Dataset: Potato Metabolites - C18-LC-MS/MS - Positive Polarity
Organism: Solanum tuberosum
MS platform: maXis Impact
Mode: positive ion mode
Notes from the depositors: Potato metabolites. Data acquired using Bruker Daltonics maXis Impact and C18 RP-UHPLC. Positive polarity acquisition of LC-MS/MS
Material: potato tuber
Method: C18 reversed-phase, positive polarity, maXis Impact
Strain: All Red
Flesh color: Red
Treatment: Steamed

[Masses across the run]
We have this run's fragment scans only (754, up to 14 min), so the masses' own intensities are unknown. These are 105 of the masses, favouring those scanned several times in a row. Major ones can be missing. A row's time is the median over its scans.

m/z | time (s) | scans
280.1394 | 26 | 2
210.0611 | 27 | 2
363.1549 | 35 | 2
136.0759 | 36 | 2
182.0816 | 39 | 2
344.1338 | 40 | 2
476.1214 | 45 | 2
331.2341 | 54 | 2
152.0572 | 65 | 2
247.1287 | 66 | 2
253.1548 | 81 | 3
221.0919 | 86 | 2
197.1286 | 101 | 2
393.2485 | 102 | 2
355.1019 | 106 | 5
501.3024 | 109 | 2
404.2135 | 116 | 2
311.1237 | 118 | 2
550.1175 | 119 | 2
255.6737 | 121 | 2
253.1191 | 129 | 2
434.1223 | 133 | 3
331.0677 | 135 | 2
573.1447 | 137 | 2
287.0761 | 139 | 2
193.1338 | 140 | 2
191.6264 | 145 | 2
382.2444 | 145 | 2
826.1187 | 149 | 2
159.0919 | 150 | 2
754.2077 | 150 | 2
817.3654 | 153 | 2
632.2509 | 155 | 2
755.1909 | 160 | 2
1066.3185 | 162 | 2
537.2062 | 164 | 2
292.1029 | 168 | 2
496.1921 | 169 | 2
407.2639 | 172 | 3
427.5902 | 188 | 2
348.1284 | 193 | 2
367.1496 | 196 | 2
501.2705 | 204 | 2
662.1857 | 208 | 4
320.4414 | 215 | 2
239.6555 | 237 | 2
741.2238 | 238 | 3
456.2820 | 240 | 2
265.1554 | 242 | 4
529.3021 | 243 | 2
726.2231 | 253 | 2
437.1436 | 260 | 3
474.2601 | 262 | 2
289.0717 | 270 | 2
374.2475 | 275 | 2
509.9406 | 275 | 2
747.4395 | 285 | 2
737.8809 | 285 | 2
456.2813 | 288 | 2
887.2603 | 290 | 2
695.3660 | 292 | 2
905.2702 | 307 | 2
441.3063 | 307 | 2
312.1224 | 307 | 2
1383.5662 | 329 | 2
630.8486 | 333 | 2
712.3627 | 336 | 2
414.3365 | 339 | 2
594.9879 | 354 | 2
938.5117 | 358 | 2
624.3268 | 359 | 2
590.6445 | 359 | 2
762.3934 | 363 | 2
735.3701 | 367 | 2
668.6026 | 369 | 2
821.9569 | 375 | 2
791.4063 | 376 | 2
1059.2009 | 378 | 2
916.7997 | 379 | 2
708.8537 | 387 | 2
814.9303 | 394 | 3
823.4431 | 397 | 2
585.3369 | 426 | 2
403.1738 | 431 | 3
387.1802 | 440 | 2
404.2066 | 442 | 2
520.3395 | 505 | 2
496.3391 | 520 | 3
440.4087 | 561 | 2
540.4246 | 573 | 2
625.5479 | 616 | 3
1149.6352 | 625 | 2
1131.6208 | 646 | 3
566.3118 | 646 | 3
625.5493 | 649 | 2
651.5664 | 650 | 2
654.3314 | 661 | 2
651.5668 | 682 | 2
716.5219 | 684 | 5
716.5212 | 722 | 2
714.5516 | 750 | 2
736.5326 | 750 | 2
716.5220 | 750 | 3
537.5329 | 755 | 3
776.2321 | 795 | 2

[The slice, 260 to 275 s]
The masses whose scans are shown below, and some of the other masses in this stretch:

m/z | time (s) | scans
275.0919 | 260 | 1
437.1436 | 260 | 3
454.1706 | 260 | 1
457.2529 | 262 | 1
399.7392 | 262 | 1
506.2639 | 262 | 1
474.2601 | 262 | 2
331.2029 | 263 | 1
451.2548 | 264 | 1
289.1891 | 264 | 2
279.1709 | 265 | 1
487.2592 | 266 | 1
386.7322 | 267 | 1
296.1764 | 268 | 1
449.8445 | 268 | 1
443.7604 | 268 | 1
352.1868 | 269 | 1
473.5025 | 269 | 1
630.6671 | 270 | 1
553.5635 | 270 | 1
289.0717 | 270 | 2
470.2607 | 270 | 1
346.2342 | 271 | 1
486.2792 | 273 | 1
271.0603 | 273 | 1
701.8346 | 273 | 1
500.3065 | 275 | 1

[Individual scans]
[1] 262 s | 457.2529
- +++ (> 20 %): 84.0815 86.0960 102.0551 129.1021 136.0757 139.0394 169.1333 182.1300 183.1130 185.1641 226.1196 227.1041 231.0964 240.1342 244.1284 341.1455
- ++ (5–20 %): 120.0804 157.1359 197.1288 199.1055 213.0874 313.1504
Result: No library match. No confident formula. Small ions: 139.0394 C7H7O3+, 102.0551 C4H8NO2+, 86.0960 C5H12N+, 84.0815 C5H10N+.

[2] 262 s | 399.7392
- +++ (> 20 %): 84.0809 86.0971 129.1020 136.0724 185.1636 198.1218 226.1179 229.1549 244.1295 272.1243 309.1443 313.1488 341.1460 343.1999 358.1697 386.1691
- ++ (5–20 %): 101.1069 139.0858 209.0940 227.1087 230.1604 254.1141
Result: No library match. No confident formula. Small ions: 101.1069 C5H13N2+, 86.0971 C5H12N+, 84.0809 C5H10N+.

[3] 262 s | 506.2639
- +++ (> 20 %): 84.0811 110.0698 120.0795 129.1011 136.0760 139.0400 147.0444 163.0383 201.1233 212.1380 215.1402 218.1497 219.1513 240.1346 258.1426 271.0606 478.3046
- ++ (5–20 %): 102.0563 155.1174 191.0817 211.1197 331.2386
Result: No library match. No confident formula. Small ions: 136.0760 C8H10NO+, 84.0811 C5H10N+.

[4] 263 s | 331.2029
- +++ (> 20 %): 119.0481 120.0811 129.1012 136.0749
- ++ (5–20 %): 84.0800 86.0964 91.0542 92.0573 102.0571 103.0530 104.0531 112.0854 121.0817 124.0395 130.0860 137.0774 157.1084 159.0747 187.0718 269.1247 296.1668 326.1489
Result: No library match. No confident formula. Small ions: 91.0542 C7H7+, 86.0964 C5H12N+, 84.0800 C5H10N+.

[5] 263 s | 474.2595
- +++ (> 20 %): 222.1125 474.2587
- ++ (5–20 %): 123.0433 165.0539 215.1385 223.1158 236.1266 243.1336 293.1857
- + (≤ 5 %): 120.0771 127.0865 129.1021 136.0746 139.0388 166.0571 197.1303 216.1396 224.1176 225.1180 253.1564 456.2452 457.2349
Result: [M+H]+ of C25H35N3O6; probably Di-dihydrocaffeoyl spermidine, O=C(CCc1ccc(O)c(O)c1)NCCCCNCCCNC(=O)CCc1ccc(O)c(O)c1 or a near isomer. Likely class: Phenols.
Possible structures for C25H35N3O6 [M+H]+ (probability):
Di-dihydrocaffeoyl spermidine, O=C(CCc1ccc(O)c(O)c1)NCCCCNCCCNC(=O)CCc1ccc(O)c(O)c1: 46%
NCCCCN(CCCNC(=O)CCc1ccc(O)c(O)c1)C(=O)CCc1ccc(O)c(O)c1: 9%
NCCCN(CCCCNC(=O)CCc1ccc(O)c(O)c1)C(=O)CCc1ccc(O)c(O)c1: 7%
NCCCNCCCCN(C(=O)CCc1ccc(O)c(O)c1)C(=O)CCc1ccc(O)c(O)c1: 3%
not listed: 35%
Peak formulas, by exact mass:
123.0433: C7H7O2+
136.0746: C8H10NO+
139.0388: C7H7O3+
165.0539: C9H9O3+
215.1385: C10H19N2O3+
222.1125: C12H16NO3+
236.1266: C13H18NO3+
243.1336: C11H19N2O4+
293.1857: C16H25N2O3+ (C9H11NO3 lost)
474.2587: C25H36N3O6+ (precursor)

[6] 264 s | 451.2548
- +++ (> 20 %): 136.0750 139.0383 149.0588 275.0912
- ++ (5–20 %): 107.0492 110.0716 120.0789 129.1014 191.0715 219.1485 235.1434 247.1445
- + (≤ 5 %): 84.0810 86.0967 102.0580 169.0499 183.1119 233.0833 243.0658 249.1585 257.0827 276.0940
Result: C22H35N4O6+; most likely C22H34N4O6 as [M+H]+. No structure assigned. Likely class: Polypeptides. A better scan would help confirm this.
Possible structures for C22H34N4O6 [M+H]+ (probability):
CC(C)C(NC(=O)C(N)Cc1ccccc1)C(=O)NC(C(=O)NC(CO)C(=O)O)C(C)C (in silico): 11%
not listed: 89%
Peak formulas, by exact mass:
84.0810: C5H10N+
86.0967: C5H12N+
107.0492: C7H7O+
110.0716: C5H8N3+
136.0750: C8H10NO+
139.0383: C7H7O3+
149.0588: C9H9O2+
191.0715: C14H9N+•
219.1485: C13H19N2O+
235.1434: C13H19N2O2+
247.1445: C14H19N2O2+
275.0912: C15H15O5+ (C7H20N4O lost)

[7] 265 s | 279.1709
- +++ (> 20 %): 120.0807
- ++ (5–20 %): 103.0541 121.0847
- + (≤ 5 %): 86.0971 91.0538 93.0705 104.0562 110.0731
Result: Tentatively 2-[[(2S)-2-amino-3-phenylpropanoyl]amino]hexanoic acid, CCCCC(NC(=O)C(N)Cc1ccccc1)C(=O)O or a related isomer (C15H22N2O3, [M+H]+). Likely class: Carboxylic acids and derivatives.
Peak formulas, by exact mass:
103.0541: C8H7+ (C7H16N2O3 lost)

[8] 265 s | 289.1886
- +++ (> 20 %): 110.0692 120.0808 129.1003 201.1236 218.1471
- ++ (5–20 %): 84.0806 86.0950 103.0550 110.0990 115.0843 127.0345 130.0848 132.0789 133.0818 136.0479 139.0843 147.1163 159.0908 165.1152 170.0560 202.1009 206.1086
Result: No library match. No confident formula. Small ions: 159.0908 C10H11N2+, 147.1163 C11H15+, 84.0806 C5H10N+.

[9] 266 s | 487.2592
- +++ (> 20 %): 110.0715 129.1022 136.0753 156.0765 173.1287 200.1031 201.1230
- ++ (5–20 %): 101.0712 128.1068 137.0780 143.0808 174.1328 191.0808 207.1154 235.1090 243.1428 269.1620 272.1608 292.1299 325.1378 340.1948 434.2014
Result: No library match. No confident formula. Small ions: 143.0808 C6H11N2O2+, 101.0712 C4H9N2O+.

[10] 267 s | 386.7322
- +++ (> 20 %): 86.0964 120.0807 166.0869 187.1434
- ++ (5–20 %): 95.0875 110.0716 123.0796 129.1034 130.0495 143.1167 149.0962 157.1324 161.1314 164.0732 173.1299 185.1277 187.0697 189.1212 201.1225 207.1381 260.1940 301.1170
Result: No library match. No confident formula. Small ions: 130.0495 C5H8NO3+, 86.0964 C5H12N+.

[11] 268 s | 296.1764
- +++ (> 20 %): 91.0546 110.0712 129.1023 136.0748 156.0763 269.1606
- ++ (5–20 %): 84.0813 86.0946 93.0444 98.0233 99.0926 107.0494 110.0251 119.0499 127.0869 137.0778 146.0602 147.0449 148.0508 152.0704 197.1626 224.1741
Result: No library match. No confident formula. Small ions: 107.0494 C7H7O+, 99.0926 C5H11N2+, 93.0444 C5H5N2+, 91.0546 C7H7+, 84.0813 C5H10N+.

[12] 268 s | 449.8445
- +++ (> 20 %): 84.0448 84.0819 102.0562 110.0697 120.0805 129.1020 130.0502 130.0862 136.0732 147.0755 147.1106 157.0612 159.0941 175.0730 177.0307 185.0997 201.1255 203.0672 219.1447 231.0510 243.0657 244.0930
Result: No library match. No confident formula. Small ions: 147.0755 C5H11N2O3+, 130.0502 C5H8NO3+, 84.0448 C4H6NO+.

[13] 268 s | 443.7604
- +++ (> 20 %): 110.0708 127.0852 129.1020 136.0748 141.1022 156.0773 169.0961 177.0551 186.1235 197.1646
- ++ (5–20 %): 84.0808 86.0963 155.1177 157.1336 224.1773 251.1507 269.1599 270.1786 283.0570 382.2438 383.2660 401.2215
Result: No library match. No confident formula. Small ions: 110.0708 C5H8N3+, 86.0963 C5H12N+, 84.0808 C5H10N+.

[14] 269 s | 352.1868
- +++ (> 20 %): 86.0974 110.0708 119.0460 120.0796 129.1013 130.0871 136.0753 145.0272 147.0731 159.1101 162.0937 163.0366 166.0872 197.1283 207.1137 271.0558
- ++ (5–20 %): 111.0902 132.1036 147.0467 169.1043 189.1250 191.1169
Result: Best ion formula, uncertain: C17H26N3O5+.
Possible structures for C17H25N3O5 [M+H]+ (probability):
Tyr-Leu-Gly, CC(C)CC(NC(=O)C(N)Cc1ccc(O)cc1)C(=O)NCC(=O)O: 5%
Tyr-Ala-Val, CC(NC(=O)C(N)Cc1ccc(O)cc1)C(=O)NC(C(=O)O)C(C)C: 3%
Tyr-Ile-Gly, CCC(C)C(NC(=O)C(N)Cc1ccc(O)cc1)C(=O)NCC(=O)O: 3%
not listed: 89%
Peak formulas, by exact mass:
86.0974: C5H12N+
110.0708: C5H8N3+
119.0460: C3H7N2O3+
130.0871: C6H12NO2+
136.0753: C8H10NO+
163.0366: C7H5N3O2+•
166.0872: C9H12NO2+ (C8H14N2O3 lost)
189.1250: C11H15N3+•
191.1169: C11H15N2O+ (C6H11NO4 lost)
197.1283: C10H17N2O2+ (C7H9NO3 lost)
207.1137: C11H15N2O2+ (C6H11NO3 lost)

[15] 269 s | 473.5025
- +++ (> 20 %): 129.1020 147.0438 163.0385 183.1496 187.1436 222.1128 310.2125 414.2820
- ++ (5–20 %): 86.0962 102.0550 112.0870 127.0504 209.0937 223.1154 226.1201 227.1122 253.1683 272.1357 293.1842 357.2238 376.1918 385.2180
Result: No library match. No confident formula. Small ions: 102.0550 C4H8NO2+, 86.0962 C5H12N+.

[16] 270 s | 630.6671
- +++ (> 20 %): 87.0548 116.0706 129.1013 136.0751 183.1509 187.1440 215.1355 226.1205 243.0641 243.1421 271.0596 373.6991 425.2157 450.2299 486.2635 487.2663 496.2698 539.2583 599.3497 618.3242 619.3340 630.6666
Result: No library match. No confident formula. Small ions: 116.0706 C5H10NO2+, 87.0548 C3H7N2O+.

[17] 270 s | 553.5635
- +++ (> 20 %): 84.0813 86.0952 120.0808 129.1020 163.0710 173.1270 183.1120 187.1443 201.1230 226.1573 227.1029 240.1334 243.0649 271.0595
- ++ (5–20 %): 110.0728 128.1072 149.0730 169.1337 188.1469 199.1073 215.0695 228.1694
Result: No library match. No confident formula. Small ions: 84.0813 C5H10N+.

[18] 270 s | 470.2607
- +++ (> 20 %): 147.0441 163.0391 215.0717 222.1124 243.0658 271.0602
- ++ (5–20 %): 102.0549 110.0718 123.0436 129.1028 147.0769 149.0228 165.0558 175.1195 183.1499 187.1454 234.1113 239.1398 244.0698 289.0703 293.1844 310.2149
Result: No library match. No confident formula. Small ions: 102.0549 C4H8NO2+.

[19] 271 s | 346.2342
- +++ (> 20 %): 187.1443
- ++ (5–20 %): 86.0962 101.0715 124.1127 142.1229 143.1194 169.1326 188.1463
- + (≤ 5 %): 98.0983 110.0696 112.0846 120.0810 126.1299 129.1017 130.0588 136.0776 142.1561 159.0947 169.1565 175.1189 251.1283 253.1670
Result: C16H32N3O5+; most likely C16H31N3O5 as [M+H]+. No structure assigned. Likely class: Polypeptides.
Possible structures for C16H31N3O5 [M+H]+ (probability):
Thr-Ile-Leu, CCC(C)C(NC(=O)C(N)C(C)O)C(=O)NC(CC(C)C)C(=O)O: 10%
Thr-Ile-Ile, CCC(C)C(NC(=O)C(NC(=O)C(N)C(C)O)C(C)CC)C(=O)O: 8%
Thr-Leu-Ile, CCC(C)C(NC(=O)C(CC(C)C)NC(=O)C(N)C(C)O)C(=O)O: 5%
Thr-Leu-Leu, CC(C)CC(NC(=O)C(CC(C)C)NC(=O)C(N)C(C)O)C(=O)O: 4%
not listed: 73%
Peak formulas, by exact mass:
86.0962: C5H12N+
101.0715: C4H9N2O+
124.1127: C8H14N+
142.1229: C8H16NO+
169.1326: C9H17N2O+ (C7H15NO4 lost)
187.1443: C9H19N2O2+ (C7H13NO3 lost)

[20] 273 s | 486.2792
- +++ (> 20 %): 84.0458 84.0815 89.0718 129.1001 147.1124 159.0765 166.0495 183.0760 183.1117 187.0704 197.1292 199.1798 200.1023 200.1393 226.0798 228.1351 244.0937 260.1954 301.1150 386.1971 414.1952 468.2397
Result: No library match. No confident formula. Small ions: 147.1124 C6H15N2O2+, 89.0718 C3H9N2O+, 84.0815 C5H10N+.

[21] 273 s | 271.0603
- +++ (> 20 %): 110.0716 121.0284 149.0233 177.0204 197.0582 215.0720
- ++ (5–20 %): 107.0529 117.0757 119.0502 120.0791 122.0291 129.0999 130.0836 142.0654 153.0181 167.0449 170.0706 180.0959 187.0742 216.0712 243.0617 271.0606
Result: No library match. No confident formula.

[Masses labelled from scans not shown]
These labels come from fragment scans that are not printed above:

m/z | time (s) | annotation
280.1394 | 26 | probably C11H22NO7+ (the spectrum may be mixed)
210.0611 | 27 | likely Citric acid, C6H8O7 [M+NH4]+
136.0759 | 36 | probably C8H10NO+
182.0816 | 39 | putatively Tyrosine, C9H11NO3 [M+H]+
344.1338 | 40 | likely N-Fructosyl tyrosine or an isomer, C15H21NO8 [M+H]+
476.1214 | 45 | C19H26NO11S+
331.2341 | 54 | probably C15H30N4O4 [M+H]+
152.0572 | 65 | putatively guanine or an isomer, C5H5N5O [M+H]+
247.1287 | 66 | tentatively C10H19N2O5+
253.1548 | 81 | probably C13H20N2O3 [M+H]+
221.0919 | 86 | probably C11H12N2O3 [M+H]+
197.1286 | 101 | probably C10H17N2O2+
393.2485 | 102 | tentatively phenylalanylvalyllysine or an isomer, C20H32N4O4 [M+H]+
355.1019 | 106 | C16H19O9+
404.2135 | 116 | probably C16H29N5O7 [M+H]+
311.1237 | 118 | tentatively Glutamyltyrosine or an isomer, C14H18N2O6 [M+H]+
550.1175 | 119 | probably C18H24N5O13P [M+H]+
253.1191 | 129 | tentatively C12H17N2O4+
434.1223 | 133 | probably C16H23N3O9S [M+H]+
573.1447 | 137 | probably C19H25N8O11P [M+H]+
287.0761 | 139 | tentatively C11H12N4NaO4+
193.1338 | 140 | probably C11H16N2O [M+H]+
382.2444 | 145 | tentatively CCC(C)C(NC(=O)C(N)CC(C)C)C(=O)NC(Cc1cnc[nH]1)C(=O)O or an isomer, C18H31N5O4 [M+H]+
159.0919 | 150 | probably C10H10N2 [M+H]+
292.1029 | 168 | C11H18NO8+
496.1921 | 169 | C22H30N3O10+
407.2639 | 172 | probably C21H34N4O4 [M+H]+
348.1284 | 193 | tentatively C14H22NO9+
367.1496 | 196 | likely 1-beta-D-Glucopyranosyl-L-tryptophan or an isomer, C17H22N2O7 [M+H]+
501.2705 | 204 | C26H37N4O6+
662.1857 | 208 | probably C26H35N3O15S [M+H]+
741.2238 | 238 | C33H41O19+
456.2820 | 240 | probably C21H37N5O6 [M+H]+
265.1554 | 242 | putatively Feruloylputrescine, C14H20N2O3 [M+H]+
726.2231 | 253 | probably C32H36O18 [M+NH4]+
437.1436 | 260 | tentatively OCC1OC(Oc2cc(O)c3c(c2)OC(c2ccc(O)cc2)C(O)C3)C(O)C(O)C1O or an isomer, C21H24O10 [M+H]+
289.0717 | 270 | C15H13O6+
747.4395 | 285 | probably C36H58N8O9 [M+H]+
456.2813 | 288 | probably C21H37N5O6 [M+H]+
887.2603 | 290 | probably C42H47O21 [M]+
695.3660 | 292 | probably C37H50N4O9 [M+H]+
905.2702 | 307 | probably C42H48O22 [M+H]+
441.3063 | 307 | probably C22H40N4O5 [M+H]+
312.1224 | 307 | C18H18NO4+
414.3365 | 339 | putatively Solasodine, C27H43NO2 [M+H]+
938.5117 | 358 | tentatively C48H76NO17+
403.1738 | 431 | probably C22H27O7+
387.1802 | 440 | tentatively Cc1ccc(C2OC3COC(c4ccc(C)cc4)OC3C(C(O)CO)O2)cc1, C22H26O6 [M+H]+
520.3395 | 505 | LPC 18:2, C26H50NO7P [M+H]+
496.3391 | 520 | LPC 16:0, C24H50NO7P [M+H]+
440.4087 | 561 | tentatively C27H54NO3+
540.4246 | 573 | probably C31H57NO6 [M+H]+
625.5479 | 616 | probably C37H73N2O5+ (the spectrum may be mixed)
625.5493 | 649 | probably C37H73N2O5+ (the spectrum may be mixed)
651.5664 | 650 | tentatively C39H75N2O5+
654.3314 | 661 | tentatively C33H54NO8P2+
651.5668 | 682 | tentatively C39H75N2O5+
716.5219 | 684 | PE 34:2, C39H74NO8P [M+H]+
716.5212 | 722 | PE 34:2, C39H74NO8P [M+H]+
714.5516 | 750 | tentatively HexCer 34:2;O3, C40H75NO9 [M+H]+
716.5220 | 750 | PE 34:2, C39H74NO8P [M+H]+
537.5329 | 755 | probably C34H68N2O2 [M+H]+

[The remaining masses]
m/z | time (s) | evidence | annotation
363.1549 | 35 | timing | probably [2M+H]+ of the molecule that gives 182.0816 (putatively Tyrosine)
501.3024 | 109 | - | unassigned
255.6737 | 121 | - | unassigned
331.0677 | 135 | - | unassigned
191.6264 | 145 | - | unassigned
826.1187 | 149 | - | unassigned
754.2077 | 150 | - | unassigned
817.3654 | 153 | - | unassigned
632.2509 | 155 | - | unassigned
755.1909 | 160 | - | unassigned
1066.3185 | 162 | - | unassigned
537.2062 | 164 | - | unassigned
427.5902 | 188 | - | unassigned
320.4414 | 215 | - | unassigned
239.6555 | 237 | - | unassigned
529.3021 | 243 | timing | probably [2M+H]+ of the molecule that gives 265.1554 (putatively Feruloylputrescine)
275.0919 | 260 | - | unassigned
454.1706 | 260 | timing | probably [M+NH4]+ of the molecule that gives 437.1436 (C21H24O10)
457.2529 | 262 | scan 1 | unassigned
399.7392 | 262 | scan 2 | unassigned
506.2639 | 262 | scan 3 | unassigned
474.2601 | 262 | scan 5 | likely Di-dihydrocaffeoyl spermidine or an isomer, C25H35N3O6 [M+H]+
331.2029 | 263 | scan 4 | unassigned
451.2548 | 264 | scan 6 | probably C22H34N4O6 [M+H]+
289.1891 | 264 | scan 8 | unassigned
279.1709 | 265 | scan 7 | tentatively 2-[[(2S)-2-amino-3-phenylpropanoyl]amino]hexanoic acid or an isomer, C15H22N2O3 [M+H]+
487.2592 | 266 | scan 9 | unassigned
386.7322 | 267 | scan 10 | unassigned
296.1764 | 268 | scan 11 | unassigned
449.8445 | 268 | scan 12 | unassigned
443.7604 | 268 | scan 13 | unassigned
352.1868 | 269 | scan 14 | tentatively C17H26N3O5+
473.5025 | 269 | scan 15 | unassigned
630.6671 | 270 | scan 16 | unassigned
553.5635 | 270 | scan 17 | unassigned
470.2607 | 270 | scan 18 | unassigned
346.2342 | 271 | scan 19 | probably C16H31N3O5 [M+H]+
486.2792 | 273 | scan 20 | unassigned
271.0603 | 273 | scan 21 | unassigned
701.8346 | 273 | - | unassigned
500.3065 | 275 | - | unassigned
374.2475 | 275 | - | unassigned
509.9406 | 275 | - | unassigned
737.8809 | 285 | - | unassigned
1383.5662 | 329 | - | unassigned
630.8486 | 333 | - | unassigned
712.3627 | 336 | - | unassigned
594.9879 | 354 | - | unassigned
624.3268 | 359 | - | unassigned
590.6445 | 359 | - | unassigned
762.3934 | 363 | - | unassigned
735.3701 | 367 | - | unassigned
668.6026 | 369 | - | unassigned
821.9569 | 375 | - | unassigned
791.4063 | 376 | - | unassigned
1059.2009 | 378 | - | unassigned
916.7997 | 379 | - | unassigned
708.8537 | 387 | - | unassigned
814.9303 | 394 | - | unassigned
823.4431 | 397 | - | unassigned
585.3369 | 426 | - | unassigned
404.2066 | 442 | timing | probably [M+NH4]+ of the molecule that gives 387.1802 (C22H26O6)
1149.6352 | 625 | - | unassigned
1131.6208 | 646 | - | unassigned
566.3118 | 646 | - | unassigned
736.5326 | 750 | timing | probably [M+Na]+ of the molecule that gives 714.5516 (tentatively HexCer 34:2;O3)
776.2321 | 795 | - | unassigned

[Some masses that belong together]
- At 39 s, 2 masses probably come from one molecule, putatively Tyrosine (C9H11NO3): 182.0816 [M+H]+ and 363.1549 [2M+H]+.
- At 242 s, 2 masses probably come from one molecule, putatively Feruloylputrescine (C14H20N2O3): 265.1554 [M+H]+ and 529.3021 [2M+H]+.
- At 260 s, 2 masses probably come from one molecule, tentatively OCC1OC(Oc2cc(O)c3c(c2)OC(c2ccc(O)cc2)C(O)C3)C(O)C(O)C1O or an isomer (C21H24O10): 437.1436 [M+H]+ and 454.1706 [M+NH4]+.
- At 440 s, 2 masses probably come from one molecule, tentatively Cc1ccc(C2OC3COC(c4ccc(C)cc4)OC3C(C(O)CO)O2)cc1 (C22H26O6): 387.1802 [M+H]+ and 404.2066 [M+NH4]+.
- At 750 s, 2 masses probably come from one molecule, tentatively HexCer 34:2;O3 (C40H75NO9): 714.5516 [M+H]+ and 736.5326 [M+Na]+.